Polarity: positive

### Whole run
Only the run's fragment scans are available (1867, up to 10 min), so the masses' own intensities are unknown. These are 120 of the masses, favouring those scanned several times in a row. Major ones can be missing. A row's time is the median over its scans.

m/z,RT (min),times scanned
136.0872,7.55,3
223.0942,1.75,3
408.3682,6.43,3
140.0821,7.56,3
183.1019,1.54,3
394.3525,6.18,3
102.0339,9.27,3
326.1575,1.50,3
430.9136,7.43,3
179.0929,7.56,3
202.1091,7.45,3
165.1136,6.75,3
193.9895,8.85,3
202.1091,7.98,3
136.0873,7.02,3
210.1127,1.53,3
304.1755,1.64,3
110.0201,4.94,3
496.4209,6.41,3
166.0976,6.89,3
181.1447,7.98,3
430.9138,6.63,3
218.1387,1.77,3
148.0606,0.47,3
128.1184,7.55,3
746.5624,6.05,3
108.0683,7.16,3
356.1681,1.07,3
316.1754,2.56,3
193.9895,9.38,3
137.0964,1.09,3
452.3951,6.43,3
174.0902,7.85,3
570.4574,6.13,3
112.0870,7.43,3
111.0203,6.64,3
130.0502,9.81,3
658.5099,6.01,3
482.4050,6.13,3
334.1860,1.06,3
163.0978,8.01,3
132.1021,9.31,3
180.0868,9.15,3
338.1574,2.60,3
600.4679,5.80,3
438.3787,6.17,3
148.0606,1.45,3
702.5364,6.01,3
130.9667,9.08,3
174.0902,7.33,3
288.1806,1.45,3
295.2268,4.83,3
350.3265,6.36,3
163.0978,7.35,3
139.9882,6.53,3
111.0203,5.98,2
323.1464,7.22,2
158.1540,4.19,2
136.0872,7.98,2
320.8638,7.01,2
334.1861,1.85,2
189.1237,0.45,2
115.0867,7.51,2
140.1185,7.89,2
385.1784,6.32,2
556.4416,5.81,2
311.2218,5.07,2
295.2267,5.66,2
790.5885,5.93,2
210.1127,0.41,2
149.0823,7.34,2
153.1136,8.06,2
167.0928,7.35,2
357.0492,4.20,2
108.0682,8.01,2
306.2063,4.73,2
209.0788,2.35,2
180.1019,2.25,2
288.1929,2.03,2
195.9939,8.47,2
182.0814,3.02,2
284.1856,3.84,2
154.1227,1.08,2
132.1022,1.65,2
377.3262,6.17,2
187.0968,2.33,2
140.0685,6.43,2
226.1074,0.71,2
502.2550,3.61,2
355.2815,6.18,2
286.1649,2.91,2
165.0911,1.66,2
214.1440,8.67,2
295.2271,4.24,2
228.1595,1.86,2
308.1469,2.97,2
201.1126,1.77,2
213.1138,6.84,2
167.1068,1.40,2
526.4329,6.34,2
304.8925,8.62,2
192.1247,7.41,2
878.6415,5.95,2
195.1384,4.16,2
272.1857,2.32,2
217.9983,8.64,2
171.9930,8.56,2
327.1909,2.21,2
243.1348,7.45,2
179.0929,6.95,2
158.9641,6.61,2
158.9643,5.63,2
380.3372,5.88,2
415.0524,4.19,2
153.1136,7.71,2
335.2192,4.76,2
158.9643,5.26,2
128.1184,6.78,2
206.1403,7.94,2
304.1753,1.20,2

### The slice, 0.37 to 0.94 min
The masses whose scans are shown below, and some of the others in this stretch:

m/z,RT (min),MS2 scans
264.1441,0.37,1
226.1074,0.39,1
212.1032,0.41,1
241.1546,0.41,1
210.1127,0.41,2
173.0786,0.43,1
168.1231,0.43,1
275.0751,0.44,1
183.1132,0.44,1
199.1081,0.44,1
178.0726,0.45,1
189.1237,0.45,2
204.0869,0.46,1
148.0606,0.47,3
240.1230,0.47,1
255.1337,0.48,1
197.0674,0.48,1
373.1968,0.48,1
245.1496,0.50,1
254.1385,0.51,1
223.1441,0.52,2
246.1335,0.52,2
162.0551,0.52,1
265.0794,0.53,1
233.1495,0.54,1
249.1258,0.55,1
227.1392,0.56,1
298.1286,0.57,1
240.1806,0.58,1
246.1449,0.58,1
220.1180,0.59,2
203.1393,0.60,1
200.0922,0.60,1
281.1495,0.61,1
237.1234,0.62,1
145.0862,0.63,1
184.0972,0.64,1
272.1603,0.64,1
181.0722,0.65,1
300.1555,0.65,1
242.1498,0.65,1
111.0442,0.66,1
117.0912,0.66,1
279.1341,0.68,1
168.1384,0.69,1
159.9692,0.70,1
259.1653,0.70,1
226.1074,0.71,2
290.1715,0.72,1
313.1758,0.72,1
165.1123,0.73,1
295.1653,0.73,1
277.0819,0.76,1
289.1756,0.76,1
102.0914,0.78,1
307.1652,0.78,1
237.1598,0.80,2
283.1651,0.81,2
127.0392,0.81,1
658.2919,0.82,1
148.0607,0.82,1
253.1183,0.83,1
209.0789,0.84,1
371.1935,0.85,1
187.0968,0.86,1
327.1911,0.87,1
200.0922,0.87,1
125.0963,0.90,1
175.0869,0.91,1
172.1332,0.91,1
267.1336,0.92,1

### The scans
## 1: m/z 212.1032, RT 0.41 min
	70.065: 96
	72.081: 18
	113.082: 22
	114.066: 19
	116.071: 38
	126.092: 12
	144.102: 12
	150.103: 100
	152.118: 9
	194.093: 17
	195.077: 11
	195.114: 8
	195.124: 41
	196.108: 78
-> Assigned ions: 150.103 C8H12N3+, 116.071 C5H10NO2+, 114.066 C4H8N3O+, 70.065 C4H8N+. C9H14N3O3+; most likely C9H13N3O3 as [M+H]+. No structure assigned.

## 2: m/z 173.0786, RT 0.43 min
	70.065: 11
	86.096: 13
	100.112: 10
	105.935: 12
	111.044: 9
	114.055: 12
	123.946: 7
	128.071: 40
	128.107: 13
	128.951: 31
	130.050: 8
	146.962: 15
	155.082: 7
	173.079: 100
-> Likely inorganic or metal-containing ion. A better scan would help confirm this.

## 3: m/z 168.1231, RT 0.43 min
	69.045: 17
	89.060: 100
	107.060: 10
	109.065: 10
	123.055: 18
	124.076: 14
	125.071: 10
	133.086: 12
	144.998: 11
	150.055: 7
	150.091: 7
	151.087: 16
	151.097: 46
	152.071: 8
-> Losses from the precursor: NH3 to 151.097, H2O + NH3 to 133.086. Fragment formulas: 151.097 C6H15O4+, 133.086 C6H13O3+, 89.060 C4H9O2+. Tentatively Triethylene glycol, OCCOCCOCCO (C6H14O4, [M+NH4]+).
Structure candidates for C6H14O4 [M+NH4]+, most likely first: Triethylene glycol, OCCOCCOCCO: 69%; other: 31%

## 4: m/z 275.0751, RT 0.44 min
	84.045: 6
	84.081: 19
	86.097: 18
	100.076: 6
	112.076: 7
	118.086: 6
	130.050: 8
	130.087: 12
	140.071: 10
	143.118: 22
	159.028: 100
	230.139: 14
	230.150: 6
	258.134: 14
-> Fragment formulas: 159.028 C5H4N4NaO+, 140.071 C7H10NO2+, 130.050 C5H8NO3+, 84.081 C5H10N+. Likely Deoxyinosine, O=c1[nH]cnc2c1ncn2C1CC(O)C(CO)O1 (C10H12N4O4, [M+Na]+). Class: Purine nucleosides.
Structure candidates for C10H12N4O4 [M+Na]+, most likely first: Deoxyinosine, O=c1[nH]cnc2c1ncn2C1CC(O)C(CO)O1: 71%; other: 29%

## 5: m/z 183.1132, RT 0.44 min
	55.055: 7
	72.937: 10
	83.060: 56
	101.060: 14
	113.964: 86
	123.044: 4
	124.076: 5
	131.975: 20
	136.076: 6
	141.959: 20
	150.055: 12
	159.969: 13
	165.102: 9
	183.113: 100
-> Losses from the precursor: H2O to 165.102. Best ion formula, uncertain: C9H15N2O2+. This ion alone may not settle the call.

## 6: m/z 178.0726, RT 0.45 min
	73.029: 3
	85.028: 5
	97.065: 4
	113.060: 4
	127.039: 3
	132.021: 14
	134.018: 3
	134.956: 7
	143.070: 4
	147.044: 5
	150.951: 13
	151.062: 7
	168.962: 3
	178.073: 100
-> Losses from the precursor: HCN to 151.062. By mass alone: 151.062 C6H7N4O+, 113.060 C6H9O2+, 97.065 C6H9O+, 85.028 C4H5O2+, 73.029 C3H5O2+.

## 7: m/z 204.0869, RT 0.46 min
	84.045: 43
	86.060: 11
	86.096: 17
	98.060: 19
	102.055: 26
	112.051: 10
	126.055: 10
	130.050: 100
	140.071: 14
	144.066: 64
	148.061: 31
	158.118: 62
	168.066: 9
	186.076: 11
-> Losses from the precursor: H2O to 186.076, C2H4O2 to 144.066, CH2O2 + H2O to 140.071. Peaks explained: 148.061 C5H10NO4+, 144.066 C6H10NO3+, 130.050 C5H8NO3+, 102.055 C4H8NO2+, 98.060 C5H8NO+, 84.045 C4H6NO+. [M+H]+ of C8H13NO5; a weak lead is 2-(propanoylamino)pentanedioic acid, CCC(=O)NC(CCC(=O)O)C(=O)O or something close to it. Class: Carboxylic acids and derivatives.
Structure candidates for C8H13NO5 [M+H]+, most likely first: 2-(propanoylamino)pentanedioic acid, CCC(=O)NC(CCC(=O)O)C(=O)O: 42%; other: 58%

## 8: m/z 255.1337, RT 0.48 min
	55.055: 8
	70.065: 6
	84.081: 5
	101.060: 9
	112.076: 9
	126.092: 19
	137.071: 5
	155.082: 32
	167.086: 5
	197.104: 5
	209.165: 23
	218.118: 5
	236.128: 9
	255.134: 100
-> Losses from the precursor: C5H7NO3 to 126.092. Fragment formulas: 155.082 C7H11N2O2+, 126.092 C7H12NO+. C12H19N2O4+; most likely C12H18N2O4 as [M+H]+. No structure assigned.

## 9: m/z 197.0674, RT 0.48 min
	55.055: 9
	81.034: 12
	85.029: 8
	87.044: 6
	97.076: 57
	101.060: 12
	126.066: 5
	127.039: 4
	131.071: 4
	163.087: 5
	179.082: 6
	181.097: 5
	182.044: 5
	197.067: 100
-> C7H9N4O3+; most likely C7H8N4O3 as [M+H]+. No structure assigned.

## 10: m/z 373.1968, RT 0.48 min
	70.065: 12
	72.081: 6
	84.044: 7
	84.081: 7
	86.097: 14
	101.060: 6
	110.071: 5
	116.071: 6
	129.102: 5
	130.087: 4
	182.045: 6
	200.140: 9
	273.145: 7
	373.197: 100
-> By mass alone: 116.071 C5H10NO2+, 86.097 C5H12N+, 84.081 C5H10N+, 84.044 C4H6NO+, 70.065 C4H8N+. Often a marker: 86.097 (leucine or isoleucine immonium), 84.081 (lysine or pipecolate immonium), 84.044 (glutamate or glutamine fragment); isomers are possible.

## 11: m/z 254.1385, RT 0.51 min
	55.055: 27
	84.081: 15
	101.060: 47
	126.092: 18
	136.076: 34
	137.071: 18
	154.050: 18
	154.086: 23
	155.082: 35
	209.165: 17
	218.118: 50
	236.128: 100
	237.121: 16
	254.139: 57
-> Losses from the precursor: H2O to 236.128, 2 H2O to 218.118. Best ion formula, uncertain: C13H20NO4+. A better scan would help confirm this.

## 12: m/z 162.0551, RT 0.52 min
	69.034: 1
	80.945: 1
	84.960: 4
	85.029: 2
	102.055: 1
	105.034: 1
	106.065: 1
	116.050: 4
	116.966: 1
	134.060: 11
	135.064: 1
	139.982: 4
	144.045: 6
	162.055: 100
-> Losses from the precursor: H2O to 144.045, CO to 134.060, CH2O2 to 116.050. Assigned product ions: 144.045 C9H6NO+, 134.060 C8H8NO+. C9H8NO2+; most likely C9H7NO2 as [M+H]+. No structure assigned.
Structure candidates for C9H7NO2 [M+H]+, most likely first: 2,4-Quinolinediol, Oc1cc(O)c2ccccc2n1: 13%; 2,3-dihydroisoquinoline-1,4-dione, O=C1CNC(=O)c2ccccc21: 4%; quinoline-2,6-diol, Oc1ccc2nc(O)ccc2c1: 3%; 1,2-dihydroisoquinoline-3,4-dione, O=C1NCc2ccccc2C1=O: 3%; other: 77%

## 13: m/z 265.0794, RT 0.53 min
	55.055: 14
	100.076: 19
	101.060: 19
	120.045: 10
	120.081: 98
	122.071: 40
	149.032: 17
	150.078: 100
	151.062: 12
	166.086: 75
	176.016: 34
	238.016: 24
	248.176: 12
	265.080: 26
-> Fragments: 166.086 C9H12NO2+, 120.081 C8H10N+, 101.060 C5H9O2+, 100.076 C5H10NO+. The ion is C10H14N2NaO5+.

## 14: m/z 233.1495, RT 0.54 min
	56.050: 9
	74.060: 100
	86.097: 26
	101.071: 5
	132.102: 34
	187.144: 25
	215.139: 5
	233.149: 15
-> Losses from the precursor: CH2O2 to 187.144. Assigned ions: 187.144 C9H19N2O2+, 132.102 C6H14NO2+, 101.071 C4H9N2O+, 86.097 C5H12N+, 74.060 C3H8NO+, 56.050 C3H6N+. C10H21N2O4+; most likely C10H20N2O4 as [M+H]+. No structure assigned. Class: Carboxylic acids and derivatives.

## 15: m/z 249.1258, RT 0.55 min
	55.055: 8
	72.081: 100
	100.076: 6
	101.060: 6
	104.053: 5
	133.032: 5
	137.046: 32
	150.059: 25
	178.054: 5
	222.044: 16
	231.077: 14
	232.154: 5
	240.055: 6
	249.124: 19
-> Fragments: 150.059 C5H12NO2S+, 101.060 C5H9O2+, 72.081 C4H10N+, 55.055 C4H7+. C10H21N2O3S+; most likely C10H20N2O3S as [M+H]+. No structure assigned. Class: Carboxylic acids and derivatives.
Structure candidates for C10H20N2O3S [M+H]+, most likely first: CSCCC(NC(=O)C(N)C(C)C)C(=O)O: 20%; other: 80%

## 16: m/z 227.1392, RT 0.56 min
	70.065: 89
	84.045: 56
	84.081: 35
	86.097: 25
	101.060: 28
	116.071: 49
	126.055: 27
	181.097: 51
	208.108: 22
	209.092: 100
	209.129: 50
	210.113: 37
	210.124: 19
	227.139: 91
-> Losses from the precursor: NH3 to 210.113, H2O to 209.129, C2H6O to 181.097. Fragment formulas: 181.097 C9H13N2O2+, 84.045 C4H6NO+, 70.065 C4H8N+. Best ion formula, uncertain: C11H19N2O3+.

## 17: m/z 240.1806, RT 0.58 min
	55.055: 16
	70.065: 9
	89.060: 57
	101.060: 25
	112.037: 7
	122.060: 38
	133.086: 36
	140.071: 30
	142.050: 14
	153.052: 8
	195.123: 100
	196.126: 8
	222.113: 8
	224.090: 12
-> Losses from the precursor: C2H7N to 195.123. C10H26NO5+; most likely C10H22O5 as [M+NH4]+. No structure assigned. A better scan would help confirm this.
Structure candidates for C10H22O5 [M+NH4]+, most likely first: 3,6,9,12-Tetraoxatetradecan-1-ol, CCOCCOCCOCCOCCO: 39%; other: 61%

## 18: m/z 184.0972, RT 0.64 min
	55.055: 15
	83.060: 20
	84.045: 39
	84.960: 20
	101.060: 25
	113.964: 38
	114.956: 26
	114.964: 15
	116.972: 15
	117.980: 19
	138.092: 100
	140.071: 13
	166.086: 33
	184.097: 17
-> Assigned ions: 166.086 C9H12NO2+, 138.092 C8H12NO+, 84.045 C4H6NO+. The ion is C9H14NO3+. May be an in-source fragment.

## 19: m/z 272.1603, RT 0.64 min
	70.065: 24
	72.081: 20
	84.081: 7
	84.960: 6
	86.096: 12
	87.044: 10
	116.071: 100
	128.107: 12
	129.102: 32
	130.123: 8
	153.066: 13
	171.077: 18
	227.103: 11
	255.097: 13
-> Fragments: 129.102 C6H13N2O+, 116.071 C5H10NO2+, 70.065 C4H8N+. C12H22N3O4+; most likely C12H21N3O4 as [M+H]+. No structure assigned. Class: Carboxylic acids and derivatives.
Structure candidates for C12H21N3O4 [M+H]+, most likely first: Gly-Val-Pro, CC(C)C(NC(=O)CN)C(=O)N1CCCC1C(=O)O: 26%; other: 74%

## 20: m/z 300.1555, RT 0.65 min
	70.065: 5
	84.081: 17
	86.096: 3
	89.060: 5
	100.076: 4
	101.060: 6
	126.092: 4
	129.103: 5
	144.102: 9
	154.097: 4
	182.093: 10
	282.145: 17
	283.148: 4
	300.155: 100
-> Fragments: 282.145 C13H20N3O4+, 182.093 C8H12N3O2+, 84.081 C5H10N+. Best ion formula, uncertain: C13H22N3O5+.

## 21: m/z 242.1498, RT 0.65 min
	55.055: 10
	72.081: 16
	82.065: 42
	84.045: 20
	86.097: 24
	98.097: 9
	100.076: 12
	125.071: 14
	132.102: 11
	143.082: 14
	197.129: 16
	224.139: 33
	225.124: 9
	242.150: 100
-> Fragments: 224.139 C11H18N3O2+, 197.129 C10H17N2O2+, 86.097 C5H12N+, 84.045 C4H6NO+, 82.065 C5H8N+, 72.081 C4H10N+. The ion is C11H20N3O3+.

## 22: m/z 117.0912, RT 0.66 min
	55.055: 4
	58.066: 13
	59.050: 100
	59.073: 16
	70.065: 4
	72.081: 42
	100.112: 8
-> The ion is C6H13O2+.

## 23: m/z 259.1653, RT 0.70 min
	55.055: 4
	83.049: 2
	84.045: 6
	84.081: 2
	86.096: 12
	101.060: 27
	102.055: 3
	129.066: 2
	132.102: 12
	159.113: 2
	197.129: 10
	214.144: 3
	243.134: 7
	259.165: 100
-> Assigned product ions: 197.129 C10H17N2O2+, 132.102 C6H14NO2+, 101.060 C5H9O2+, 86.096 C5H12N+. The ion is C12H23N2O4+. Class: Carboxylic acids and derivatives.

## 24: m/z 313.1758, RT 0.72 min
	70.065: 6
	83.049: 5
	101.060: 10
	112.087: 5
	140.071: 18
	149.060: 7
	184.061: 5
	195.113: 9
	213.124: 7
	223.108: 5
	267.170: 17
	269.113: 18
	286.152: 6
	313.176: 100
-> Fragments: 269.113 C12H17N2O5+, 267.170 C14H23N2O3+, 195.113 C10H15N2O2+, 149.060 C9H9O2+, 140.071 C7H10NO2+, 101.060 C5H9O2+. C15H25N2O5+; most likely C15H24N2O5 as [M+H]+. No structure assigned.

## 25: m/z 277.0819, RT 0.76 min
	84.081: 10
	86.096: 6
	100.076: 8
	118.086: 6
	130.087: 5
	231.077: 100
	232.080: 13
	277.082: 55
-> Best ion formula, uncertain: C13H13N2O5+.

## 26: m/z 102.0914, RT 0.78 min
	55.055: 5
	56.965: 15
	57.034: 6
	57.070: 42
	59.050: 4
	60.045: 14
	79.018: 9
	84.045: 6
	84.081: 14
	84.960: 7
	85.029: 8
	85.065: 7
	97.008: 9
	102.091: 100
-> Fragment formulas: 60.045 C2H6NO+, 57.070 C4H9+. The ion is C5H12NO+.

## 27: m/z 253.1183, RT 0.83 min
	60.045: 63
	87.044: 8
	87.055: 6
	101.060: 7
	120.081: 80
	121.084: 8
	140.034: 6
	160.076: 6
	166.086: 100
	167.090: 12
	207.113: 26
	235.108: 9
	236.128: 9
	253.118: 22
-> Fragment formulas: 235.108 C12H15N2O3+, 207.113 C11H15N2O2+, 166.086 C9H12NO2+, 120.081 C8H10N+, 87.055 C3H7N2O+, 60.045 C2H6NO+. Tentative: Ser-phe (C12H16N2O4, [M+H]+), C(c1ccccc1)C(NC(=O)C(N)CO)C(=O)O, or a close isomer.

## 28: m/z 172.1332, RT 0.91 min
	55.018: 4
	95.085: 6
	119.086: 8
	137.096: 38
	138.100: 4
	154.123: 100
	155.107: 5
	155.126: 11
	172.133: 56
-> Fragments: 154.123 C9H16NO+, 137.096 C9H13O+, 119.086 C9H11+. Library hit: gabapentin; C9H17NO2; [M+H]+; NCC1(CC(=O)O)CCCCC1.

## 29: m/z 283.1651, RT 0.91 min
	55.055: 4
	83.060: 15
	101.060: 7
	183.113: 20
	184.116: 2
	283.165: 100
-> Fragments: 183.113 C9H15N2O2+, 101.060 C5H9O2+, 83.060 C4H7N2+, 55.055 C4H7+. Best ion formula, uncertain: C14H23N2O4+.
Structure candidates for C14H23N2O4 [M]+, most likely first: Cc1n(CCCCC(=O)O)cc[n+]1CCCCC(=O)O (in silico): 16%; other: 84%

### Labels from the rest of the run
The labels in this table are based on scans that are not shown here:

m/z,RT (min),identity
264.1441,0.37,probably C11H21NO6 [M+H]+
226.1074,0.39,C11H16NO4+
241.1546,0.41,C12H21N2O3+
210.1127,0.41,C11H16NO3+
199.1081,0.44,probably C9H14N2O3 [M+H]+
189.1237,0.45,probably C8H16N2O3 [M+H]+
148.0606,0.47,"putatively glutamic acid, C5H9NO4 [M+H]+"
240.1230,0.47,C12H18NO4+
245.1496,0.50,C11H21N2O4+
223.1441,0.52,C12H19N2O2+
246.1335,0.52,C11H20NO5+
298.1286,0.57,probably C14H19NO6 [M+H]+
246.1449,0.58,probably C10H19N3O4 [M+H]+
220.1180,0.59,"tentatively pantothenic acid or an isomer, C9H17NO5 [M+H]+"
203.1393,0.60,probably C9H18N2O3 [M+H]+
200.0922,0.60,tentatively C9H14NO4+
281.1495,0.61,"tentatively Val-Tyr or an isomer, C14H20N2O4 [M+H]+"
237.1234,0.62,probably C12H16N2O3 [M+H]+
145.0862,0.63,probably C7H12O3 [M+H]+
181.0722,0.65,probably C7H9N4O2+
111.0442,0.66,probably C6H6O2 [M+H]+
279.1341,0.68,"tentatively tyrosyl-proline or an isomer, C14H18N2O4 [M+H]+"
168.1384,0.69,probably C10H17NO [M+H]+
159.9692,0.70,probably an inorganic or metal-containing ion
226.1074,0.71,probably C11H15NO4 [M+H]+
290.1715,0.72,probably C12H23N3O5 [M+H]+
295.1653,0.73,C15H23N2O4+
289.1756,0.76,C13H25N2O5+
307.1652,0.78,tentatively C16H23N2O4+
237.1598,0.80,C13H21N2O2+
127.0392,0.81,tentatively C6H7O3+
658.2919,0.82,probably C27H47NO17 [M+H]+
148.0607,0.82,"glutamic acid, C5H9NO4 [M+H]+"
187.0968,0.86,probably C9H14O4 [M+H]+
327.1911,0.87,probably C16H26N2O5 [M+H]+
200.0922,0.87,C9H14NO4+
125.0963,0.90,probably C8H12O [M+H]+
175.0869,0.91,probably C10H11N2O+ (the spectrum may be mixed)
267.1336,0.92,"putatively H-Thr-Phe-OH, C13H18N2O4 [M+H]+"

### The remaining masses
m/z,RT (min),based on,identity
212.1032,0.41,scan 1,probably C9H13N3O3 [M+H]+
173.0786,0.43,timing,"probably [M+Na]+ of the molecule that gives 168.1231 (tentatively Triethylene glycol), usually a lab contaminant"
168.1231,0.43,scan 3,"tentatively Triethylene glycol, C6H14O4 [M+NH4]+, usually a lab contaminant"
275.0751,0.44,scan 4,"likely Deoxyinosine, C10H12N4O4 [M+Na]+"
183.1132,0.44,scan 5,tentatively C9H15N2O2+
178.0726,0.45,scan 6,unlabelled
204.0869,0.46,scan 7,"tentatively 2-(propanoylamino)pentanedioic acid or an isomer, C8H13NO5 [M+H]+"
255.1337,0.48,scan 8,probably C12H18N2O4 [M+H]+
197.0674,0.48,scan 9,probably C7H8N4O3 [M+H]+
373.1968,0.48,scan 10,unlabelled
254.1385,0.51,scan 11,tentatively C13H20NO4+
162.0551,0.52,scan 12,probably C9H7NO2 [M+H]+
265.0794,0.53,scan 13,C10H14N2NaO5+
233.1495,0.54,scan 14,probably C10H20N2O4 [M+H]+
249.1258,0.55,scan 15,probably C10H20N2O3S [M+H]+
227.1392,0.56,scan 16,tentatively C11H19N2O3+
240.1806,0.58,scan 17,probably C10H22O5 [M+NH4]+
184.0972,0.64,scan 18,C9H14NO3+
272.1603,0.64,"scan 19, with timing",probably [M+H-H2O]+ of the molecule that gives 290.1715 (C12H23N3O5)
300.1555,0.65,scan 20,tentatively C13H22N3O5+
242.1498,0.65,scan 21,C11H20N3O3+
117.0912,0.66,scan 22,C6H13O2+
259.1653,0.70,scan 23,C12H23N2O4+
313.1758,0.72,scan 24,probably C15H24N2O5 [M+H]+
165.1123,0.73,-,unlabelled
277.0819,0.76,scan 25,tentatively C13H13N2O5+
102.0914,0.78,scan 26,C5H12NO+
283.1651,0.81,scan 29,tentatively C14H23N2O4+
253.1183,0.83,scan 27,"tentatively Ser-phe or an isomer, C12H16N2O4 [M+H]+"
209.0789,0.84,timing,probably [M+Na]+ of the molecule that gives 187.0968 (C9H14O4)
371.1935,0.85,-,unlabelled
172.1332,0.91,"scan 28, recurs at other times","putatively gabapentin, C9H17NO2 [M+H]+ (perhaps background, or a peak's tail)"

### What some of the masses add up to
- At 0.43 min, 2 masses probably come from one molecule, tentatively Triethylene glycol (C6H14O4), usually a lab contaminant: 168.1231 [M+NH4]+ and 173.0786 [M+Na]+.
- At 0.72 min, 2 masses probably come from one molecule, C12H23N3O5: 290.1715 [M+H]+ and 272.1603 [M+H-H2O]+.
- At 0.86 min, 2 masses probably come from one molecule, C9H14O4: 187.0968 [M+H]+ and 209.0789 [M+Na]+.